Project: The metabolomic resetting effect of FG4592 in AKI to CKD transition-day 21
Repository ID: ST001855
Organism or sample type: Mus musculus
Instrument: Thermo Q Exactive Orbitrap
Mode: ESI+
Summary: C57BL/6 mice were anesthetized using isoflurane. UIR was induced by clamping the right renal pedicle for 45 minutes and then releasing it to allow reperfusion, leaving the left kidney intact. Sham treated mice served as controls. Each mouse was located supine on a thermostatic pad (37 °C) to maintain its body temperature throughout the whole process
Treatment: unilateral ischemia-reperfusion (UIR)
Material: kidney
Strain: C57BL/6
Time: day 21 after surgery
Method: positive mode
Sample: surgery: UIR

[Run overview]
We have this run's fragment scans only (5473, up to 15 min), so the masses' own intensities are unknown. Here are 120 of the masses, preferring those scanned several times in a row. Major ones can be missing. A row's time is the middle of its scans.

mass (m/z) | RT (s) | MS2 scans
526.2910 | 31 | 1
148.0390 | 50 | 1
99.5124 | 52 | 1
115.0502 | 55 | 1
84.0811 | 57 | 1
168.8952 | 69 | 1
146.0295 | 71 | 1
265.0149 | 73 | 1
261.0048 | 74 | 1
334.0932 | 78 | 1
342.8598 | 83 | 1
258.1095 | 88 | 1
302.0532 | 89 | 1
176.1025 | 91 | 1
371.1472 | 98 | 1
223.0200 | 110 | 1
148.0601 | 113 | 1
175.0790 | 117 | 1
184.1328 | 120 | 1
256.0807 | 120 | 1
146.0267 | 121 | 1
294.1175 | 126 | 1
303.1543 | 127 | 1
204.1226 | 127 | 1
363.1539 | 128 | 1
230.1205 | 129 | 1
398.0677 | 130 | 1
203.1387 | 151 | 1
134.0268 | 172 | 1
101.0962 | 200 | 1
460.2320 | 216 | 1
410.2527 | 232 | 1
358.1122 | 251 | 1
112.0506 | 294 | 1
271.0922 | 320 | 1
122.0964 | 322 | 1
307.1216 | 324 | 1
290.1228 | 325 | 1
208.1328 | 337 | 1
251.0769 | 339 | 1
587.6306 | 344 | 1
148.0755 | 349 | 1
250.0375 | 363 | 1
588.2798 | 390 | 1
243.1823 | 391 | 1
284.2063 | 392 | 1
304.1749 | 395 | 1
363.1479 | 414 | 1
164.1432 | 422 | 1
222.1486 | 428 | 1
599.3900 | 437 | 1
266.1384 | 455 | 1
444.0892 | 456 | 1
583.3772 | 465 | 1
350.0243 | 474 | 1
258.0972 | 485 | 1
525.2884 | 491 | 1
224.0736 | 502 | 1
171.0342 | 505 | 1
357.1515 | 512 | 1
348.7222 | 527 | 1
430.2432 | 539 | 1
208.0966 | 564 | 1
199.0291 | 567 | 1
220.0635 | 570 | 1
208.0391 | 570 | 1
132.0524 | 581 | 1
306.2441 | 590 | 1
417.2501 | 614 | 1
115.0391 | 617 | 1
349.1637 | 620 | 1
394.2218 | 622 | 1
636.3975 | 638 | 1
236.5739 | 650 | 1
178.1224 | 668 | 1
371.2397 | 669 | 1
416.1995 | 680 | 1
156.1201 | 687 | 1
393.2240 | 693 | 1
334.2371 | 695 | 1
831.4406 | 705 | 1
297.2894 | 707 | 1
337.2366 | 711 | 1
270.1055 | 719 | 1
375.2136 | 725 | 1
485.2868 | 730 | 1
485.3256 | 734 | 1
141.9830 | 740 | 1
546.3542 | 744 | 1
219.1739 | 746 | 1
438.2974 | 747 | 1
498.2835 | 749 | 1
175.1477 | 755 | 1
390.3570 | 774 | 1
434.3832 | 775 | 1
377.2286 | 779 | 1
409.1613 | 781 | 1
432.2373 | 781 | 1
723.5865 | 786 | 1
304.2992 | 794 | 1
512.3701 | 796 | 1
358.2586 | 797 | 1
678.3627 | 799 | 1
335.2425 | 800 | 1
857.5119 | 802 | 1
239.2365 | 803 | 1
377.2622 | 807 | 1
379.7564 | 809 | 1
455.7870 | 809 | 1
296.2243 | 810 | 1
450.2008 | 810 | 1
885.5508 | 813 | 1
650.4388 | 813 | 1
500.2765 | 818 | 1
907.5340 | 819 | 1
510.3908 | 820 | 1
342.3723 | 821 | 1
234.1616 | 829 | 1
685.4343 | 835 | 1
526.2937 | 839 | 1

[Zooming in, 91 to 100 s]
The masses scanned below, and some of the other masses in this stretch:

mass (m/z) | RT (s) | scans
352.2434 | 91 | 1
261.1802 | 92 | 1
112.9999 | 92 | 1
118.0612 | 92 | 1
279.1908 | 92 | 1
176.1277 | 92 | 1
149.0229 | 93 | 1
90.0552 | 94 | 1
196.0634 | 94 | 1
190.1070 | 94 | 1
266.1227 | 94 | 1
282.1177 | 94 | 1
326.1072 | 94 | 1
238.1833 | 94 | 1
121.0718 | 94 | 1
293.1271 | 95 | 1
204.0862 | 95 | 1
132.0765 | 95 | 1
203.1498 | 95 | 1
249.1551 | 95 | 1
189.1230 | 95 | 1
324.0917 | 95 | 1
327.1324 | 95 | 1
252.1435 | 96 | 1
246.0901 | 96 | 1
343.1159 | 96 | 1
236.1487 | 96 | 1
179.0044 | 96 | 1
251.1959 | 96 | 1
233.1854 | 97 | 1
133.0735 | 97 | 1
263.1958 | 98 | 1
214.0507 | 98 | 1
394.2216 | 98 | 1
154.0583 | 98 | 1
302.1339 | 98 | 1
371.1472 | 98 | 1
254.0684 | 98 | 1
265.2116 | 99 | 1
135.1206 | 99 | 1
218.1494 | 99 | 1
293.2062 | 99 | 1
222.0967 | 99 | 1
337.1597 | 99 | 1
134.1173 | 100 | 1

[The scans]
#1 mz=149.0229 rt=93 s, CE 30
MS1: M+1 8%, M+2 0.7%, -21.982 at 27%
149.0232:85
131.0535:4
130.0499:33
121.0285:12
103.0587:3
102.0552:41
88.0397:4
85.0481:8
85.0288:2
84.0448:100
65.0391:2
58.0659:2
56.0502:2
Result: Best ion formula, uncertain: C8H5O3+. Much of the strong signal is not assigned to this ion.

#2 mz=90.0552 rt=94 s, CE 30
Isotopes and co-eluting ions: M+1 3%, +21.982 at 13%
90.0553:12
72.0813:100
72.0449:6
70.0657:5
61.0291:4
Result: Ion formula C3H8NO2+; adduct and structure open. May be an in-source fragment. Much of the strong signal is not assigned to this ion.

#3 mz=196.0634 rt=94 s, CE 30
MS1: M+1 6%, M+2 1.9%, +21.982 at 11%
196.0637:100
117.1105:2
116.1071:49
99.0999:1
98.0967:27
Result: Ion formula C6H14NO4S+; adduct and structure open. Estimated probability 1.00.
Assigned peaks: 98.0967: C6H12N+ (loss of H2O4S); 116.1071: C6H14NO+ (loss of SO3); 196.0637: C6H14NO4S+ precursor

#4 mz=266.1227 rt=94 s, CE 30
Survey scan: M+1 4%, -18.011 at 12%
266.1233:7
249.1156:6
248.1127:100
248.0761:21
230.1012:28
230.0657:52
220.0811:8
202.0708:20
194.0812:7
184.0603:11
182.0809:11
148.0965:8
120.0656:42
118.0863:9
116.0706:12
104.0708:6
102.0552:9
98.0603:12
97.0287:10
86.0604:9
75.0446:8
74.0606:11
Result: C10H20NO7+; most likely C10H19NO7 as [M+H]+. No structure assigned. Estimated probability 0.98.
Assigned peaks: 74.0606: C3H8NO+; 75.0446: C3H7O2+; 86.0604: C4H8NO+; 97.0287: C5H5O2+; 98.0603: C5H8NO+; 102.0552: C4H8NO2+; 104.0708: C4H10NO2+; 116.0706: C5H10NO2+; 118.0863: C5H12NO2+; 120.0656: C4H10NO3+; 148.0965: C6H14NO3+; 182.0809: C9H12NO3+; 184.0603: C8H10NO4+; 194.0812: C10H12NO3+; 202.0708: C8H12NO5+; 220.0811: C8H14NO6+ (loss of C2H6O); 248.1127: C10H18NO6+ (loss of H2O); 266.1233: C10H20NO7+ precursor

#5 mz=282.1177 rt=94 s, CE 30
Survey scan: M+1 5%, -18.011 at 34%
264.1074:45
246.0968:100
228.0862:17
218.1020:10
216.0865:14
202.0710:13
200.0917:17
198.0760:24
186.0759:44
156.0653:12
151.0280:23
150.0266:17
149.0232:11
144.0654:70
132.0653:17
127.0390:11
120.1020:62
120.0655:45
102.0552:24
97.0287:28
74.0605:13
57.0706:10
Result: C10H20NO8+; most likely C10H19NO8 as [M+H]+. No structure assigned. Estimated probability 0.97.
Assigned peaks: 57.0706: C4H9+; 74.0605: C3H8NO+; 97.0287: C5H5O2+; 102.0552: C4H8NO2+; 120.0655: C4H10NO3+; 120.1020: C5H14NO2+; 127.0390: C6H7O3+; 132.0653: C5H10NO3+; 144.0654: C6H10NO3+; 149.0232: C8H5O3+; 156.0653: C7H10NO3+; 186.0759: C8H12NO4+; 198.0760: C9H12NO4+; 200.0917: C9H14NO4+; 202.0710: C8H12NO5+; 216.0865: C9H14NO5+; 218.1020: C9H16NO5+ (loss of CH2O2 + H2O); 228.0862: C10H14NO5+ (loss of 3 H2O); 246.0968: C10H16NO6+ (loss of 2 H2O); 264.1074: C10H18NO7+ (loss of H2O)
Possible structures for C10H19NO8 [M+H]+ (probability): CC(O)C(NCC1(O)OCC(O)C(O)C1O)C(=O)O: 0.09; CC(O)C(NCC(=O)C(O)C(O)C(O)CO)C(=O)O: 0.06; CC(O)C(NC(C=O)C(O)C(O)C(O)CO)C(=O)O (in silico): 0.06; N-(1-Deoxy-1-fructosyl)threonine, CC(O)C(NCC1(O)OC(CO)C(O)C1O)C(=O)O: 0.04; other: 0.75

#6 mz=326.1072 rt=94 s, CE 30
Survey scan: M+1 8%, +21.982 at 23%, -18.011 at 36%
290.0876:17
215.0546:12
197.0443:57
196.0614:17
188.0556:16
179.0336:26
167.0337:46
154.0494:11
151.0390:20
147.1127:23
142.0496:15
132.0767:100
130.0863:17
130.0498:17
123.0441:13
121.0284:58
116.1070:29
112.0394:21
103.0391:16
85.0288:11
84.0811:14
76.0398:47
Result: Tentatively N-Glycolylneuraminic acid, O=C(CO)NC1C(O)CC(O)(C(=O)O)OC1C(O)C(O)CO (C11H19NO10, [M+H]+). Estimated probability 0.63.
Assigned peaks: 76.0398: C2H6NO2+; 84.0811: C5H10N+; 85.0288: C4H5O2+; 103.0391: C4H7O3+; 112.0394: C5H6NO2+; 116.1070: C6H14NO+; 121.0284: C7H5O2+; 123.0441: C7H7O2+; 130.0498: C5H8NO3+; 130.0863: C6H12NO2+; 142.0496: C6H8NO3+; 151.0390: C8H7O3+; 154.0494: C7H8NO3+; 167.0337: C8H7O4+; 179.0336: C9H7O4+; 188.0556: C7H10NO5+; 196.0614: C9H10NO4+; 197.0443: C9H9O5+; 215.0546: C9H11O6+; 290.0876: C11H16NO8+ (loss of 2 H2O)
Possible structures for C11H19NO10 [M+H]+ (probability): N-Glycolylneuraminic acid, O=C(CO)NC1C(O)CC(O)(C(=O)O)OC1C(O)C(O)CO: 0.63; O=C(CO)NC1C(O)CC(O)(C(=O)O)OC(C(O)CO)C1O: 0.06; NC1C(O)CC(OC(=O)CO)(C(=O)O)OC1C(O)C(O)CO: 0.05; O=C(CO)NC1(O)C(O)CC(C(=O)O)OC1C(O)C(O)CO: 0.05; O=C(CO)NC(C(O)CC(=O)C(=O)O)C(O)C(O)C(O)CO: 0.04; other: 0.17

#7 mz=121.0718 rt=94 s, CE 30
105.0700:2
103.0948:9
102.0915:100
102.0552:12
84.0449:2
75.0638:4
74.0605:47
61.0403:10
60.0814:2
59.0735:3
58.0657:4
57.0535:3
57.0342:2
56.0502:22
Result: Best ion formula, uncertain: C2H9N4O2+. This spectrum alone may not be enough to confirm it.

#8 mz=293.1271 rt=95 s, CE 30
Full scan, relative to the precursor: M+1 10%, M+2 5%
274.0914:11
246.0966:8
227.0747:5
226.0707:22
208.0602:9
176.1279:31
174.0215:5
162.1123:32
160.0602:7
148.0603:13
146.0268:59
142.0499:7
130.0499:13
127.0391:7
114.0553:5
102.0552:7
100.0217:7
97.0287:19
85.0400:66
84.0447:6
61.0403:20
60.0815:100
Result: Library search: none. Formula candidates: C10H21N4O4S+, score 0.25. By mass alone: 142.0499 C6H8NO3+, 130.0499 C5H8NO3+, 127.0391 C6H7O3+, 114.0553 C5H8NO2+, 102.0552 C4H8NO2+, 97.0287 C5H5O2+, 85.0400 C3H5N2O+, 84.0447 C4H6NO+, 60.0815 C3H10N+.

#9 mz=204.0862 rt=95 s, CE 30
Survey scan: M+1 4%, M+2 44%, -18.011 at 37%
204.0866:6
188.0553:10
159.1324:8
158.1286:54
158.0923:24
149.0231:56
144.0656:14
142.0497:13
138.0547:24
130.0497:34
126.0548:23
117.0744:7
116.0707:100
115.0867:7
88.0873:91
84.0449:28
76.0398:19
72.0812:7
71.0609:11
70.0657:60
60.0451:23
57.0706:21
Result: C8H14NO5+; most likely C8H13NO5 as [M+H]+. No structure assigned. Estimated probability 0.82.
Assigned peaks: 57.0706: C4H9+; 60.0451: C2H6NO+; 70.0657: C4H8N+; 72.0812: C4H10N+; 76.0398: C2H6NO2+; 84.0449: C4H6NO+; 116.0707: C5H10NO2+ (loss of C3H4O3); 126.0548: C6H8NO2+ (loss of C2H6O3); 130.0497: C5H8NO3+ (loss of C3H6O2); 138.0547: C7H8NO2+; 142.0497: C6H8NO3+ (loss of C2H6O2); 144.0656: C6H10NO3+ (loss of C2H4O2); 188.0553: C7H10NO5+ (loss of CH4); 204.0866: C8H14NO5+ precursor

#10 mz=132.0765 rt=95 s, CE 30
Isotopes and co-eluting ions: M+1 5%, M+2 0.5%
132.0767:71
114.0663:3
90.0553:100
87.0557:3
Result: Ion formula C4H10N3O2+; adduct and structure open. Estimated probability 1.00. Class: Carboxylic acids and derivatives.
Assigned peaks: 90.0553: C3H8NO2+ (loss of CH2N2); 132.0767: C4H10N3O2+ precursor

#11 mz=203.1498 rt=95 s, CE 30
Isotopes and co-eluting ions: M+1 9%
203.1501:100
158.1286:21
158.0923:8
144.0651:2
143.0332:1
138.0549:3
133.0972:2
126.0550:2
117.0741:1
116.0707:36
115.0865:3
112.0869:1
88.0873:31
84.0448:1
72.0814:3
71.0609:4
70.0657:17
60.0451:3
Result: Tentatively Symmetric dimethylarginine, CN=C(NC)NCCCC(N)C(=O)O (C8H18N4O2, [M+H]+). Estimated probability 0.53. Class: Carboxylic acids and derivatives.
Assigned peaks: 60.0451: C2H6NO+; 70.0657: C4H8N+; 71.0609: C3H7N2+; 72.0814: C4H10N+; 88.0873: C3H10N3+; 115.0865: C5H11N2O+ (loss of C3H8N2O); 116.0707: C5H10NO2+ (loss of C3H9N3); 133.0972: C5H13N2O2+ (loss of C3H6N2); 158.0923: C6H12N3O2+ (loss of C2H7N); 158.1286: C7H16N3O+ (loss of CH3NO); 203.1501: C8H19N4O2+ precursor
Possible structures for C8H18N4O2 [M+H]+ (probability): Symmetric dimethylarginine, CN=C(NC)NCCCC(N)C(=O)O: 0.53; N,N-dimethylarginine, [H]N=C(NCCCC(N)C(=O)O)N(C)C: 0.12; other: 0.35

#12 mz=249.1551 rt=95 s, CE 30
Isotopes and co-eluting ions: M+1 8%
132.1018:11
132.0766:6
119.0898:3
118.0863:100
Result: Best ion formula, uncertain: C9H21N4O4+. Estimated probability 0.56.
Assigned peaks: 118.0863: C5H12NO2+; 132.0766: C4H10N3O2+; 132.1018: C6H14NO2+

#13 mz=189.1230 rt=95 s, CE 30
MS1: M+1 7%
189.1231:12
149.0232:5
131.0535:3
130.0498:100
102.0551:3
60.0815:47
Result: Ion formula C8H17N2O3+; adduct and structure open. Estimated probability 1.00.
Assigned peaks: 60.0815: C3H10N+; 130.0498: C5H8NO3+ (loss of C3H9N); 189.1231: C8H17N2O3+ precursor
Possible structures for C8H16N2O3 [M+H]+ (probability): DIBOA tetrahexose, C[N+](C)(C)C(CCC(N)=O)C(=O)[O-]: 0.23; (3-carboxy-2-formamidopropyl)-trimethylazanium, C[N+](C)(C)CC(CC(=O)[O-])NC=O: 0.04; other: 0.73

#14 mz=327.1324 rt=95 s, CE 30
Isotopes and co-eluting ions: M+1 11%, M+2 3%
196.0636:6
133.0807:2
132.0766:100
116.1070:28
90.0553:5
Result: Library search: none. Formula candidates: C10H23N4O6S+, score 0.76. The first would be C10H22N4O6S as [M+H]+. If C10H23N4O6S+: fragment formulas: 196.0636 C6H14NO4S+, 132.0766 C4H10N3O2+, 116.1070 C6H14NO+, 90.0553 C3H8NO2+.

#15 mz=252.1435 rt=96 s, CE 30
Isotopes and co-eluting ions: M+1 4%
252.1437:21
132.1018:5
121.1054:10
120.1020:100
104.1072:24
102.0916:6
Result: Best ion formula, uncertain: C10H22NO6+. This scan alone may not settle the call. Estimated probability 0.78.
Assigned peaks: 102.0916: C5H12NO+; 104.1072: C5H14NO+; 120.1020: C5H14NO2+; 132.1018: C6H14NO2+; 252.1437: C10H22NO6+ precursor

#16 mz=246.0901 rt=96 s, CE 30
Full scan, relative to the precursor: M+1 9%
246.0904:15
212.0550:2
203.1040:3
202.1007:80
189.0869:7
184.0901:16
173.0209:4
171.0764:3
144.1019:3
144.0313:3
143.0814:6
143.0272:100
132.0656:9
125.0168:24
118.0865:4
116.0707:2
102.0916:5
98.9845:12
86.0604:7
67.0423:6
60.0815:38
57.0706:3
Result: C9H16N3O3S+; most likely C9H16N3O3S as [M]+. No structure assigned. Estimated probability 0.74.
Assigned peaks: 60.0815: C3H10N+; 86.0604: C4H8NO+; 102.0916: C5H12NO+; 125.0168: C5H5N2S+; 132.0656: C5H10NO3+; 143.0272: C5H7N2OS+; 143.0814: C6H11N2O2+; 184.0901: C8H14N3S+ (loss of CH2O3); 202.1007: C8H16N3OS+ (loss of CO2); 246.0904: C9H16N3O3S+ precursor
Possible structures (probability): C[N+](C)(C)C(C(=O)[O-])C(O)c1c[nH]c(=S)[nH]1 as [M]+: 0.18; C[N+](C)(C)C(Cc1cnc(SO)[nH]1)C(=O)O as [M]+: 0.06; other: 0.76

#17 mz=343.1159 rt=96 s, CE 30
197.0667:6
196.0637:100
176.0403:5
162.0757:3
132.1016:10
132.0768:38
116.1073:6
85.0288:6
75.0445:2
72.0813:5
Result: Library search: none. Formula: undetermined. By mass alone: 116.1073 C6H14NO+, 85.0288 C4H5O2+, 72.0813 C4H10N+.

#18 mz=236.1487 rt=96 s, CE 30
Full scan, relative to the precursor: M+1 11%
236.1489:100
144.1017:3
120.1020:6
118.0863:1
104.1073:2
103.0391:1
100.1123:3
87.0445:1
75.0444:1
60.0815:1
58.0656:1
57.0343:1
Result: Ion formula C10H22NO5+; adduct and structure open. Estimated probability 0.95.
Assigned peaks: 57.0343: C3H5O+; 58.0656: C3H8N+; 60.0815: C3H10N+; 75.0444: C3H7O2+; 87.0445: C4H7O2+; 100.1123: C6H14N+; 103.0391: C4H7O3+; 104.1073: C5H14NO+; 118.0863: C5H12NO2+; 120.1020: C5H14NO2+; 144.1017: C7H14NO2+ (loss of C3H8O3); 236.1489: C10H22NO5+ precursor

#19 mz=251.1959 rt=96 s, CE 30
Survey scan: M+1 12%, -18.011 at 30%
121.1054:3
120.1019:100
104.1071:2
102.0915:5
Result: Best ion formula, uncertain: C11H27N2O4+. This ion alone may not settle the call. Estimated probability 0.77.
Assigned peaks: 102.0915: C5H12NO+; 120.1019: C5H14NO2+

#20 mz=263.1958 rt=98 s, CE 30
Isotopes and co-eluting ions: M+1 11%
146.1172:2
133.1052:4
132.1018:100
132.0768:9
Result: Ion formula C12H27N2O4+; adduct and structure open. Estimated probability 1.00.
Assigned peaks: 132.1018: C6H14NO2+

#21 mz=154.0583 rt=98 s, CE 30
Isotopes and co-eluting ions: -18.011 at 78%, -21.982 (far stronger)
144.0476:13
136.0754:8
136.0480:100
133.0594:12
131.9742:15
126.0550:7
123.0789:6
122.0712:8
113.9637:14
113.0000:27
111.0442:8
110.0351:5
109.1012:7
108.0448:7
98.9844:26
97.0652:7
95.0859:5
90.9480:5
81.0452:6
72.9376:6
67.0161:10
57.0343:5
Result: Tentatively Creatine, CN(CC(=O)O)C(=N)N (C4H9N3O2, [M+Na]+). This spectrum alone may not be enough to confirm it. Estimated probability 0.52.
Assigned peaks: 57.0343: C3H5O+ (loss of CH4N3NaO); 67.0161: C2H4NaO+ (loss of C2H5N3O); 81.0452: C4H5N2+; 136.0480: C4H7N3NaO+ (loss of H2O)
Possible structures for C4H9N3O2 [M+Na]+ (probability): Creatine, CN(CC(=O)O)C(=N)N: 0.52; 2-carbamimidamidopropanoic acid, CC(NC(=N)N)C(=O)O: 0.03; other: 0.45

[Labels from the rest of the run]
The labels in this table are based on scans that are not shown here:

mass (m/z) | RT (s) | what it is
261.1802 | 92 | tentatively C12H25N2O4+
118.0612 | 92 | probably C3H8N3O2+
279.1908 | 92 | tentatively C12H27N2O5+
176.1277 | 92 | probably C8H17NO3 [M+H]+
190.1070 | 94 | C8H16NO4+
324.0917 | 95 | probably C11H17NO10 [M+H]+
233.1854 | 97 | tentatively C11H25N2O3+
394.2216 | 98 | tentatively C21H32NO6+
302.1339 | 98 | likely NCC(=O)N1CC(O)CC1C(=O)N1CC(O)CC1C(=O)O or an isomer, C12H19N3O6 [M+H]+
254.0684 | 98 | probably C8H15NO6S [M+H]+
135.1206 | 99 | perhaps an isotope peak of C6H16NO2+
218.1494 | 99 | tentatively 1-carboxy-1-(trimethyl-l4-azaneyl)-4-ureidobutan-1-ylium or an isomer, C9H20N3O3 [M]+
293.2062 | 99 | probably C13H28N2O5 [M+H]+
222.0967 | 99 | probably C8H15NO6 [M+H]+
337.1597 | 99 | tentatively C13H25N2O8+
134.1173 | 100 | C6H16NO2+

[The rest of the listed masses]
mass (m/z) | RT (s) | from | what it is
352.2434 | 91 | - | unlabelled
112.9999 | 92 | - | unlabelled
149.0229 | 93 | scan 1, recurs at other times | tentatively C8H5O3+ (the spectrum may be mixed) (perhaps background, or a peak's tail)
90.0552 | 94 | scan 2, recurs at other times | probably C3H8NO2+ (the spectrum may be mixed) (perhaps background, or a peak's tail)
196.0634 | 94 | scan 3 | C6H14NO4S+
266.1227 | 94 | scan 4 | probably C10H19NO7 [M+H]+
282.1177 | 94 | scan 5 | probably C10H19NO8 [M+H]+
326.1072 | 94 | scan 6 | tentatively N-Glycolylneuraminic acid, C11H19NO10 [M+H]+
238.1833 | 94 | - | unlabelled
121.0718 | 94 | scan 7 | tentatively C2H9N4O2+
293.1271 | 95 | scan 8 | unlabelled
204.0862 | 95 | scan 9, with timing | probably [M+H-H2O]+ of the molecule that gives 222.0967 (C8H15NO6)
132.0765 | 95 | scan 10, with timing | probably [M+H]+ of the molecule that gives 154.0583 (tentatively Creatine)
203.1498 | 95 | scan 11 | tentatively Symmetric dimethylarginine, C8H18N4O2 [M+H]+
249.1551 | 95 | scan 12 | tentatively C9H21N4O4+
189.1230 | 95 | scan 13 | C8H17N2O3+
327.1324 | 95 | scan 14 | unlabelled
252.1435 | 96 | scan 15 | tentatively C10H22NO6+
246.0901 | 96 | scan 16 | probably C9H16N3O3S [M]+
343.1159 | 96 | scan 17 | unlabelled
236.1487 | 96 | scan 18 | C10H22NO5+
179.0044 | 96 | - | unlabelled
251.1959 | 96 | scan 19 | tentatively C11H27N2O4+
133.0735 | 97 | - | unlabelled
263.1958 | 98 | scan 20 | C12H27N2O4+
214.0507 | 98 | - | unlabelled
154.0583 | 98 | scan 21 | tentatively Creatine, C4H9N3O2 [M+Na]+
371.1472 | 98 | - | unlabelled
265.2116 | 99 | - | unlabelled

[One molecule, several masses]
- At 98 s, 2 masses probably come from one molecule, tentatively Creatine (C4H9N3O2): 154.0583 [M+Na]+ and 132.0765 [M+H]+.
- At 99 s, 2 masses probably come from one molecule, C8H15NO6: 222.0967 [M+H]+ and 204.0862 [M+H-H2O]+.